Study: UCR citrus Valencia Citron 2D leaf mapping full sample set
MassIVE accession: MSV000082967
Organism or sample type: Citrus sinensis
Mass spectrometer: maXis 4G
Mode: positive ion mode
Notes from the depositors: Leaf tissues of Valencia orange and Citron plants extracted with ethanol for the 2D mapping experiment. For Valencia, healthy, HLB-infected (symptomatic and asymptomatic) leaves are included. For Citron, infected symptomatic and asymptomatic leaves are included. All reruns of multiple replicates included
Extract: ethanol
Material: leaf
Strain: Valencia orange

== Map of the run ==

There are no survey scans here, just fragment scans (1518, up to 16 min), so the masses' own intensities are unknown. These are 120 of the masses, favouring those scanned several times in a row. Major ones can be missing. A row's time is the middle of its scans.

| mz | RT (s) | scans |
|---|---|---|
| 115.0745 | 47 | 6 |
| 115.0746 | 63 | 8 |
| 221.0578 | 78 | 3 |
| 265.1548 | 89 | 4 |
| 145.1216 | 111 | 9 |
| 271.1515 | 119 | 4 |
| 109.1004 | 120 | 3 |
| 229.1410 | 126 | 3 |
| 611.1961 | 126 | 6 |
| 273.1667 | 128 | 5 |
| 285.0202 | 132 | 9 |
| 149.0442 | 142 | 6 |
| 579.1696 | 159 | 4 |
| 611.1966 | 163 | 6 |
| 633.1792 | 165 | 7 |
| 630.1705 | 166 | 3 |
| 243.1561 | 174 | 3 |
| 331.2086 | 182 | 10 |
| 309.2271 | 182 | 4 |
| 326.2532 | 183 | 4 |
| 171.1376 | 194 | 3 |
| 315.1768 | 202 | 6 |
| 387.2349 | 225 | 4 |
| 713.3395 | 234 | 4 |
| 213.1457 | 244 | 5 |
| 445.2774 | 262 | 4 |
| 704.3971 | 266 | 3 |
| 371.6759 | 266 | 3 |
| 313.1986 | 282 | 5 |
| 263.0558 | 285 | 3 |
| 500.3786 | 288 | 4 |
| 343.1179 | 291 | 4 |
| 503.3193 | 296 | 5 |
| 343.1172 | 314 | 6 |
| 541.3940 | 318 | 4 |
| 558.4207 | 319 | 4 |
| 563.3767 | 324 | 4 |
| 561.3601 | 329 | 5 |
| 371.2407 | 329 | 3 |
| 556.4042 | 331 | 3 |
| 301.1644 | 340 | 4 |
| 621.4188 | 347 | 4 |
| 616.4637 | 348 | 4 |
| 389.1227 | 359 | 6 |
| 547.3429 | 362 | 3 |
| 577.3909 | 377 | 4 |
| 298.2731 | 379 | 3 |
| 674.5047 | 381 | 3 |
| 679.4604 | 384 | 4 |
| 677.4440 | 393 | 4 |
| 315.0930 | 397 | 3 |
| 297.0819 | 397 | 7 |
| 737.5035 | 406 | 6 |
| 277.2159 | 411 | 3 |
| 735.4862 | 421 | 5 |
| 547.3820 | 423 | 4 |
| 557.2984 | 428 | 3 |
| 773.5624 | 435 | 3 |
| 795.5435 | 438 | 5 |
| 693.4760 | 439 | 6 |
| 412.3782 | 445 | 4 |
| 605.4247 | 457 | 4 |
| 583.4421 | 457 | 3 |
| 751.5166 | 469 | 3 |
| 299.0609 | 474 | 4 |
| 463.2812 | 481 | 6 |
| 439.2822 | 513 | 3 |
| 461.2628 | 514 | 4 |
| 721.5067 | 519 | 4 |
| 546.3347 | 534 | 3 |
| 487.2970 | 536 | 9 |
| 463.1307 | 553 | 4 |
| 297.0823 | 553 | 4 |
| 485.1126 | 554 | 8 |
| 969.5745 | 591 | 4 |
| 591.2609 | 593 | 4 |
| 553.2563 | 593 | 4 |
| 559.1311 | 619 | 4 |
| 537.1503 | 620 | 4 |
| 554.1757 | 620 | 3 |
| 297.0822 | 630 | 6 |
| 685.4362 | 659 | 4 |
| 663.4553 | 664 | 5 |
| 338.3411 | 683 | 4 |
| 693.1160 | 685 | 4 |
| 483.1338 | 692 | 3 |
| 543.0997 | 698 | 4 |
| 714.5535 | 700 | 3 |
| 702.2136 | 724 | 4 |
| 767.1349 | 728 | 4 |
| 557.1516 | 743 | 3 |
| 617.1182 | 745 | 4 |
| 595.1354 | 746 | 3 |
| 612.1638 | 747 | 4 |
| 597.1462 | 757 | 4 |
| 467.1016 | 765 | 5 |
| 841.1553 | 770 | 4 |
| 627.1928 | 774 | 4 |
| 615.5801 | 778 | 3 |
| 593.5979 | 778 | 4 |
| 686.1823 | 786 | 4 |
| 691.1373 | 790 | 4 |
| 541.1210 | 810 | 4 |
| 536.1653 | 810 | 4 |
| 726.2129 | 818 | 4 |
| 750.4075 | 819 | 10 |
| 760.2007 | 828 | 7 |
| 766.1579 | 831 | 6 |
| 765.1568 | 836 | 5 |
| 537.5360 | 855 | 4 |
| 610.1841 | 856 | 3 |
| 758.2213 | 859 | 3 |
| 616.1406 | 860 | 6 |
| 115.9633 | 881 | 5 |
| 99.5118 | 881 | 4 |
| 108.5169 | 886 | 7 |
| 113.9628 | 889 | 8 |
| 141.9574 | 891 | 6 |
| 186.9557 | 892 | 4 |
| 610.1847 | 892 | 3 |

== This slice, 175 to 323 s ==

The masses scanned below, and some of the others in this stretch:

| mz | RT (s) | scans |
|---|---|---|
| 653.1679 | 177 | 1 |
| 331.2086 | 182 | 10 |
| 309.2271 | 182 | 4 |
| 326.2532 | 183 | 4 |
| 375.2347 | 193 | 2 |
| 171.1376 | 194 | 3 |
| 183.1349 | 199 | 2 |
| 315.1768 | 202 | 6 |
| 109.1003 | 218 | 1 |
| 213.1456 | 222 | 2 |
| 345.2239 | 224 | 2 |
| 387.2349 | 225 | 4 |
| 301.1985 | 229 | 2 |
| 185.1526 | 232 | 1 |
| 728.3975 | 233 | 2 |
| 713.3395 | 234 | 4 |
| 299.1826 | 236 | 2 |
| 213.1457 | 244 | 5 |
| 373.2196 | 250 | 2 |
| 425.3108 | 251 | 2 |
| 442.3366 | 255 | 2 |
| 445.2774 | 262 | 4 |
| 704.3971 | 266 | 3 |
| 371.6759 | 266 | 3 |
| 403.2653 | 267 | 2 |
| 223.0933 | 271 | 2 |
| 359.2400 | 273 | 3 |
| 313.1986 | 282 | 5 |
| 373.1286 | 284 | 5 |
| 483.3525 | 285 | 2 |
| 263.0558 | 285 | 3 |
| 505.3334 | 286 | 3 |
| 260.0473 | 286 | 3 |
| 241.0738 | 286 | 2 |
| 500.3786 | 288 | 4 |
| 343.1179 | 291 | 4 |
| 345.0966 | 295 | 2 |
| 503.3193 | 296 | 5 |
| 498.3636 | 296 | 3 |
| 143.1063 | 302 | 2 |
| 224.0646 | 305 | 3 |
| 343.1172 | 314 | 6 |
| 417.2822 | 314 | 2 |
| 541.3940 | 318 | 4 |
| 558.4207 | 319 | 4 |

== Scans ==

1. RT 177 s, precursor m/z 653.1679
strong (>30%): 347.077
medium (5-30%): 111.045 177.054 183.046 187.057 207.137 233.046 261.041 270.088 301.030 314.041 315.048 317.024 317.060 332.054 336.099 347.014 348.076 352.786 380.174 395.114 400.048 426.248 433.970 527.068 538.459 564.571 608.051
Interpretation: Best ion formula, uncertain: C29H33O17+.
Peak assignments: 111.045: C6H7O2+; 177.054: C10H9O3+; 207.137: C13H19O2+; 315.048: C16H11O7+; 347.077: C17H15O8+; 527.068: C21H19O16+

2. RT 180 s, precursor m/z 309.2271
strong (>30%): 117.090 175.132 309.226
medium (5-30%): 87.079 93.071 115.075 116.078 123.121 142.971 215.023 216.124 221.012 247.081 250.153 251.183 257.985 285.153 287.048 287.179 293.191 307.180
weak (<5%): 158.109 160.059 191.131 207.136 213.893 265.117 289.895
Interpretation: C15H33O6+; most likely C15H32O6 as [M+H]+. No structure assigned.
Peak assignments: 87.079: C5H11O+; 115.075: C6H11O2+; 117.090: C6H13O2+; 175.132: C9H19O3+; 207.136: C13H19O2+; 251.183: C12H27O5+; 309.226: C15H33O6+ precursor
Ranked candidates for C15H32O6 [M+H]+: PPG (5), CC(O)COC(C)COC(C)COC(C)COC(C)CO: 22%; CC(O)COC(C)COCC(C)OCC(C)OCC(C)O: 6%; something else: 72%

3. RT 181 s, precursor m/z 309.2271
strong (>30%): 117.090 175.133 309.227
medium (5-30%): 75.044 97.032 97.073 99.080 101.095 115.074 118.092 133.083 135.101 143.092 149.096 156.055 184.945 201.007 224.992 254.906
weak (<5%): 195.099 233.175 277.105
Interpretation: C15H33O6+; most likely C15H32O6 as [M+H]+. No structure assigned. Likely class: Organooxygen compounds.
Peak assignments: 75.044: C3H7O2+; 99.080: C6H11O+; 101.095: C6H13O+; 115.074: C6H11O2+; 117.090: C6H13O2+; 135.101: C6H15O3+; 149.096: C10H13O+; 175.133: C9H19O3+; 233.175: C12H25O4+; 309.227: C15H33O6+ precursor
Ranked candidates for C15H32O6 [M+H]+: PPG (5), CC(O)COC(C)COC(C)COC(C)COC(C)CO: 19%; OCCCOCCCOCCCOCCCOCCCO: 10%; CC(O)COCC(C)OC(C)COCC(C)OC(C)CO: 8%; CC(O)COC(C)COCC(C)OCC(C)OCC(C)O: 5%; CC(O)COCC(C)OCC(C)OCC(C)OCC(C)O (in silico): 3%; something else: 55%

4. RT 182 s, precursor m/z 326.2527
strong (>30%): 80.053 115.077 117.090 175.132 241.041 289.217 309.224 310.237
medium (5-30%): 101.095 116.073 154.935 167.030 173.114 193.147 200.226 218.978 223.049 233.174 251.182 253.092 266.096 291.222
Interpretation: Comes out with scan 2, and the two masses fit one molecule, C15H32O6, as [M+H]+ there and [M+NH4]+ here. That would make the ion C15H36NO6+.

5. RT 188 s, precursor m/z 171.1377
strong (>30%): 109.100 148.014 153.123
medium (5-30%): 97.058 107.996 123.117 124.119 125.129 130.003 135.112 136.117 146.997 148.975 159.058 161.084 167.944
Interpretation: C10H19O2+; most likely C10H18O2 as [M+H]+. No structure assigned. Some main peaks are unassigned, so the spectrum may be mixed.

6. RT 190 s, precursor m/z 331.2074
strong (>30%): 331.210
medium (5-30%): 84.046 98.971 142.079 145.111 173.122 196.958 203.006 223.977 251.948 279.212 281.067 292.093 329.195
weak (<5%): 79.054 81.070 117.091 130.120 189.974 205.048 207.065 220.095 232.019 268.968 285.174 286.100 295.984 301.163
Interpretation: Appears at about the same time as scan 2, and together they fit one molecule, C15H32O6, as [M+H]+ there and [M+Na]+ here. From this scan alone: Low-mass fragments fit 81.070 C6H9+, 79.054 C6H7+. No confident formula. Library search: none.

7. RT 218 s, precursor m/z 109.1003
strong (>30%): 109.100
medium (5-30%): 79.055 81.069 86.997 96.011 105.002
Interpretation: Best ion formula, uncertain: C8H13+. Another ion of the same compound would help confirm this.

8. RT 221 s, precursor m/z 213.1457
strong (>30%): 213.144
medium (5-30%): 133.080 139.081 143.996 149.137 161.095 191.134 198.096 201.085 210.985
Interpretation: Best ion formula, uncertain: C10H22NaO3+. Another ion of the same compound would help confirm this.

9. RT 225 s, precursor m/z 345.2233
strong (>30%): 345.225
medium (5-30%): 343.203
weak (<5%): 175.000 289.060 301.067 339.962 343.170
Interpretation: Ion formula C16H34NaO6+; adduct and structure open. Another ion of the same compound would help confirm this.

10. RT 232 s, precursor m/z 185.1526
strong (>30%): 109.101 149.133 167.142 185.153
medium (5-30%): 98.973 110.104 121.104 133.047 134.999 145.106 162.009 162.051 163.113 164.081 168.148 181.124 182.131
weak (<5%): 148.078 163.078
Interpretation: Precursor loses H2O to 167.142. Candidate ion formulas, none certain: C11H21O2+, score 0.86. Assuming C11H21O2+: peaks explained: 167.142 C11H19O+, 149.133 C11H17+, 109.101 C8H13+. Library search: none.

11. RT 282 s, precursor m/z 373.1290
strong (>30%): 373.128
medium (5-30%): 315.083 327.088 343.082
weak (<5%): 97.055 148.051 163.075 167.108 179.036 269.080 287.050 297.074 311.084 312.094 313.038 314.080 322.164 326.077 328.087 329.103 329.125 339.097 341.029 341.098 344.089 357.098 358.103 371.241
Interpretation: C20H21O7+; most likely C20H20O7 as [M+H]+. No structure assigned. Likely class: Flavonoids.
Peak assignments: 163.075: C10H11O2+; 269.080: C16H13O4+; 297.074: C17H13O5+; 315.083: C17H15O6+; 327.088: C18H15O6+; 329.103: C18H17O6+; 341.098: C19H17O6+; 343.082: C18H15O7+; 357.098: C19H17O7+; 373.128: C20H21O7+ precursor
Ranked candidates for C20H20O7 [M+H]+: Quercetin Pentamethyl Ether, COc1cc(OC)c2c(=O)c(OC)c(-c3ccc(OC)c(OC)c3)oc2c1: 5%; 2-(2,4-dimethoxyphenyl)-3,5,7-trimethoxychromen-4-one, COc1ccc(-c2oc3cc(OC)cc(OC)c3c(=O)c2OC)c(OC)c1: 4%; 3,5,7,2',6'-Pentamethoxyflavone, COc1cc(OC)c2c(=O)c(OC)c(-c3c(OC)cccc3OC)oc2c1: 3%; something else: 88%

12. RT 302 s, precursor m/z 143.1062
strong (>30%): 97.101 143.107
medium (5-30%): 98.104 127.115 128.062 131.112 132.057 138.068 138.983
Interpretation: C8H15O2+; most likely C8H14O2 as [M+H]+. No structure assigned.
Peak assignments: 97.101: C7H13+; 143.107: C8H15O2+ precursor
Ranked candidates for C8H14O2 [M+H]+: Cycloheptanecarboxylic acid, O=C(O)C1CCCCCC1: 25%; something else: 75%

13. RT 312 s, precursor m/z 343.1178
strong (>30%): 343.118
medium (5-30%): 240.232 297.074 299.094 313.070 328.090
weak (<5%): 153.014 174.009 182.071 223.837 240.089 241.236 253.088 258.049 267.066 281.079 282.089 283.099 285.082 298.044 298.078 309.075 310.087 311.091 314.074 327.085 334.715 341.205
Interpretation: C19H19O6+; most likely C19H18O6 as [M+H]+. No structure assigned. Likely class: Flavonoids.
Peak assignments: 267.066: C16H11O4+; 281.079: C17H13O4+; 297.074: C17H13O5+; 309.075: C18H13O5+; 311.091: C18H15O5+; 313.070: C17H13O6+; 327.085: C18H15O6+; 343.118: C19H19O6+ precursor
Ranked candidates for C19H18O6 [M+H]+: zapotin, COc1cccc(OC)c1-c1cc(=O)c2c(OC)c(OC)ccc2o1: 6%; Scutellarein tetramethyl ether, COc1ccc(-c2cc(=O)c3c(OC)c(OC)c(OC)cc3o2)cc1: 5%; 7-hydroxy-5-methyl-2-(3,4,5-trimethoxyphenyl)chromen-4-one, COc1cc(-c2cc(=O)c3c(C)cc(O)cc3o2)cc(OC)c1OC: 4%; 7,3',4',5'-tetramethoxyflavone, COc1ccc2c(=O)cc(-c3cc(OC)c(OC)c(OC)c3)oc2c1: 3%; something else: 82%

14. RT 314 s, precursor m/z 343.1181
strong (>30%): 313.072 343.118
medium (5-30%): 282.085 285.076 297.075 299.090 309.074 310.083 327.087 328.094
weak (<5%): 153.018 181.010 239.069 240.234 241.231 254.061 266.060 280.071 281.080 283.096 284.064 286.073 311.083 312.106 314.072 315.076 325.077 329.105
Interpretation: C19H18O6, [M+H]+: Scutellarein tetramethyl ether or an isomer (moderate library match). COc1ccc(-c2cc(=O)c3c(OC)c(OC)c(OC)cc3o2)cc1. Belongs to Phenylpropanoids and polyketides / Flavonoids.
Peak assignments: 153.018: C7H5O4+; 239.069: C15H11O3+; 281.080: C17H13O4+; 283.096: C17H15O4+; 285.076: C16H13O5+; 297.075: C17H13O5+; 299.090: C17H15O5+; 309.074: C18H13O5+; 313.072: C17H13O6+; 327.087: C18H15O6+; 343.118: C19H19O6+ precursor

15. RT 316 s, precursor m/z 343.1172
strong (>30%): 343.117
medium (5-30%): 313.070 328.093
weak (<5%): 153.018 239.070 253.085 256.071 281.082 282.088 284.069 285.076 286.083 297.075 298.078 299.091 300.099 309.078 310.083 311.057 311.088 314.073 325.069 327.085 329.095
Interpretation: Level 2: Scutellarein tetramethyl ether | C19H18O6 | [M+H]+ | COc1ccc(-c2cc(=O)c3c(OC)c(OC)c(OC)cc3o2)cc1. Class: Phenylpropanoids and polyketides > Flavonoids.
Peak assignments: 153.018: C7H5O4+; 239.070: C15H11O3+; 253.085: C16H13O3+; 281.082: C17H13O4+; 285.076: C16H13O5+; 297.075: C17H13O5+; 299.091: C17H15O5+; 313.070: C17H13O6+; 327.085: C18H15O6+; 343.117: C19H19O6+ precursor

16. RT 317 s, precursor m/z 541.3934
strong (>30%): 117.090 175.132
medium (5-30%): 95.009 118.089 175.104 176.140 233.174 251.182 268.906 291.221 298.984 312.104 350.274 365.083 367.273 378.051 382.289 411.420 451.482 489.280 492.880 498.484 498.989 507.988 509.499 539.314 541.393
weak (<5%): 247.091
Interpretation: [M+H]+ of C27H56O10, probably PPG (9), CC(O)COC(C)COC(C)COC(C)COC(C)COC(C)COC(C)COC(C)COC(C)CO. Likely class: Organooxygen compounds.
Peak assignments: 117.090: C6H13O2+; 175.132: C9H19O3+; 233.174: C12H25O4+; 541.393: C27H57O10+ precursor
Ranked candidates for C27H56O10 [M+H]+: PPG (9), CC(O)COC(C)COC(C)COC(C)COC(C)COC(C)COC(C)COC(C)COC(C)CO: 83%; something else: 17%

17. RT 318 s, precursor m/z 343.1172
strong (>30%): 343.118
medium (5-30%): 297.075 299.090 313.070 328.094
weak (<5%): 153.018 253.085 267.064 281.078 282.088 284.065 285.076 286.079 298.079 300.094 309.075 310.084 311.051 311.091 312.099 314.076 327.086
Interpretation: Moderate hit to Scutellarein tetramethyl ether, COc1ccc(-c2cc(=O)c3c(OC)c(OC)c(OC)cc3o2)cc1; C19H18O6 as [M+H]+. The formula is firmer than the structure. Ambiguous: 7,3',4',5'-tetramethoxyflavone (COc1ccc2c(=O)cc(-c3cc(OC)c(OC)c(OC)c3)oc2c1) fits too. Belongs to Phenylpropanoids and polyketides > Flavonoids.
Peak assignments: 153.018: C7H5O4+; 253.085: C16H13O3+; 267.064: C16H11O4+; 281.078: C17H13O4+; 285.076: C16H13O5+; 297.075: C17H13O5+; 299.090: C17H15O5+; 309.075: C18H13O5+; 311.091: C18H15O5+; 313.070: C17H13O6+; 327.086: C18H15O6+; 343.118: C19H19O6+ precursor

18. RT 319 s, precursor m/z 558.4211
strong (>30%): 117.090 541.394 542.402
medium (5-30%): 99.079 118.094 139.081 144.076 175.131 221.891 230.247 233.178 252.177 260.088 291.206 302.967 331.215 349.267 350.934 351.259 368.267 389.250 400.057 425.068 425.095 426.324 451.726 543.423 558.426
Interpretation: Appears at about the same time as scan 16, and the two masses fit one molecule, C27H56O10, as [M+H]+ there and [M+NH4]+ here. That would make the ion C27H60NO10+.
Peak assignments: 99.079: C6H11O+; 117.090: C6H13O2+; 175.131: C9H19O3+; 230.247: C14H32NO+; 541.394: C27H57O10+; 558.426: C27H60NO10+ precursor

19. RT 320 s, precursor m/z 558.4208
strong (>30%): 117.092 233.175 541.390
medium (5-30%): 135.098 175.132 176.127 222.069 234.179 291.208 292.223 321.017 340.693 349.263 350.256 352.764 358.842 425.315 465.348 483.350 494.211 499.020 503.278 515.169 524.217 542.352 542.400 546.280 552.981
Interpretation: Appears at about the same time as scan 16, and together they fit one molecule, C27H56O10, as [M+H]+ there and [M+NH4]+ here. That would make the ion C27H60NO10+.
Peak assignments: 117.092: C6H13O2+; 175.132: C9H19O3+; 176.127: C8H18NO3+; 233.175: C12H25O4+; 291.208: C22H27+; 483.350: C24H51O9+; 541.390: C27H57O10+

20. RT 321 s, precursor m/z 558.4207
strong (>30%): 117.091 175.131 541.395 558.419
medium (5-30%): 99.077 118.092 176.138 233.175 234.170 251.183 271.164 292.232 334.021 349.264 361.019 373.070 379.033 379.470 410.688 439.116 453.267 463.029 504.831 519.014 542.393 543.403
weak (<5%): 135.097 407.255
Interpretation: Comes out with scan 16, and together they fit one molecule, C27H56O10, as [M+H]+ there and [M+NH4]+ here. That would make the ion C27H60NO10+.
Peak assignments: 117.091: C6H13O2+; 175.131: C9H19O3+; 233.175: C12H25O4+; 234.170: C11H24NO4+; 251.183: C12H27O5+; 541.395: C27H57O10+; 542.393: C26H56NO10+; 558.419: C27H60NO10+ precursor

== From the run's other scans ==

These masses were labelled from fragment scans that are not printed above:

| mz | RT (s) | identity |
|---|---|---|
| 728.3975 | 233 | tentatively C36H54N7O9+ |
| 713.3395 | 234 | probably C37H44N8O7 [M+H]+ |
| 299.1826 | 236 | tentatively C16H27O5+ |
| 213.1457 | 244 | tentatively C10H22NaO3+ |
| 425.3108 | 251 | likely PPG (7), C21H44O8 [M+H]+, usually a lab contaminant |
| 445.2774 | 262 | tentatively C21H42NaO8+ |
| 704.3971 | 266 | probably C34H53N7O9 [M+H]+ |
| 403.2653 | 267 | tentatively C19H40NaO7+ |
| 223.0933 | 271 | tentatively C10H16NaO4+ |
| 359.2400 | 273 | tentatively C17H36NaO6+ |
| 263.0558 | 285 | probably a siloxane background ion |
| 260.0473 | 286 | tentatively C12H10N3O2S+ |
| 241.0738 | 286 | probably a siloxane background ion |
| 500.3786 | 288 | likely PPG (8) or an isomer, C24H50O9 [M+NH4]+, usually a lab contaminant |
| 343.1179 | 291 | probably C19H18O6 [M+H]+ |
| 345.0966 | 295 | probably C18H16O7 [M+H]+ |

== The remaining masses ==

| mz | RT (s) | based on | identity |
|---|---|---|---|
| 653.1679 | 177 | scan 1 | tentatively C29H33O17+ |
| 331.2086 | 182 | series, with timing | probably [M+Na]+ of the molecule that gives 309.2271 (C15H32O6) |
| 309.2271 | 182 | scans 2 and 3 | probably C15H32O6 [M+H]+ |
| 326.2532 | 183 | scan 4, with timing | probably [M+NH4]+ of the molecule that gives 309.2271 (C15H32O6) |
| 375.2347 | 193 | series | probably a PEG-type polymer or detergent, in a series 44.026 Da apart in neutral mass |
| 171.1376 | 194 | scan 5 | probably C10H18O2 [M+H]+ (the spectrum may be mixed) |
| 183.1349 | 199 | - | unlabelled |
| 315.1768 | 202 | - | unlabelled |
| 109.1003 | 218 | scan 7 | tentatively C8H13+ |
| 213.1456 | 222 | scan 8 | tentatively C10H22NaO3+ |
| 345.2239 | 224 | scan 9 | probably C16H34NaO6+ |
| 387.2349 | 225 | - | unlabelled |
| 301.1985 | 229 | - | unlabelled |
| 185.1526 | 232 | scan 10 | unlabelled |
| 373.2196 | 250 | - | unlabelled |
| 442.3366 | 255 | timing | probably [M+NH4]+ of the molecule that gives 425.3108 (likely PPG (7)), usually a lab contaminant |
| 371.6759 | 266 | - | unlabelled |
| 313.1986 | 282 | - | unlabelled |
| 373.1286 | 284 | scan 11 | probably C20H20O7 [M+H]+ |
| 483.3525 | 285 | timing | probably [M+H]+ of the molecule that gives 500.3786 (likely PPG (8) or an isomer), usually a lab contaminant |
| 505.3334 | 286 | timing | probably [M+Na]+ of the molecule that gives 500.3786 (likely PPG (8) or an isomer), usually a lab contaminant |
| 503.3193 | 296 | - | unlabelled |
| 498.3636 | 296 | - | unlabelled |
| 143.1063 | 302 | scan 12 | probably C8H14O2 [M+H]+ |
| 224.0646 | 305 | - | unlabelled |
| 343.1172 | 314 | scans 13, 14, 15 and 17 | putatively Scutellarein tetramethyl ether, C19H18O6 [M+H]+ |
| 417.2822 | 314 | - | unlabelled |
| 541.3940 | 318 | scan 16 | likely PPG (9), C27H56O10 [M+H]+, usually a lab contaminant |
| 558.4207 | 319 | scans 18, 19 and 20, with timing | probably [M+NH4]+ of the molecule that gives 541.3940 (likely PPG (9)), usually a lab contaminant |

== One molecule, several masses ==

- At 182 s, 3 masses probably come from one molecule, C15H32O6: 309.2271 [M+H]+, 331.2086 [M+Na]+ and 326.2532 [M+NH4]+.
- At 251 s, 2 masses probably come from one molecule, likely PPG (7) (C21H44O8), usually a lab contaminant: 425.3108 [M+H]+ and 442.3366 [M+NH4]+.
- At 288 s, 3 masses probably come from one molecule, likely PPG (8) or an isomer (C24H50O9), usually a lab contaminant: 500.3786 [M+NH4]+, 483.3525 [M+H]+ and 505.3334 [M+Na]+.
- At 318 s, 2 masses probably come from one molecule, likely PPG (9) (C27H56O10), usually a lab contaminant: 541.3940 [M+H]+ and 558.4207 [M+NH4]+.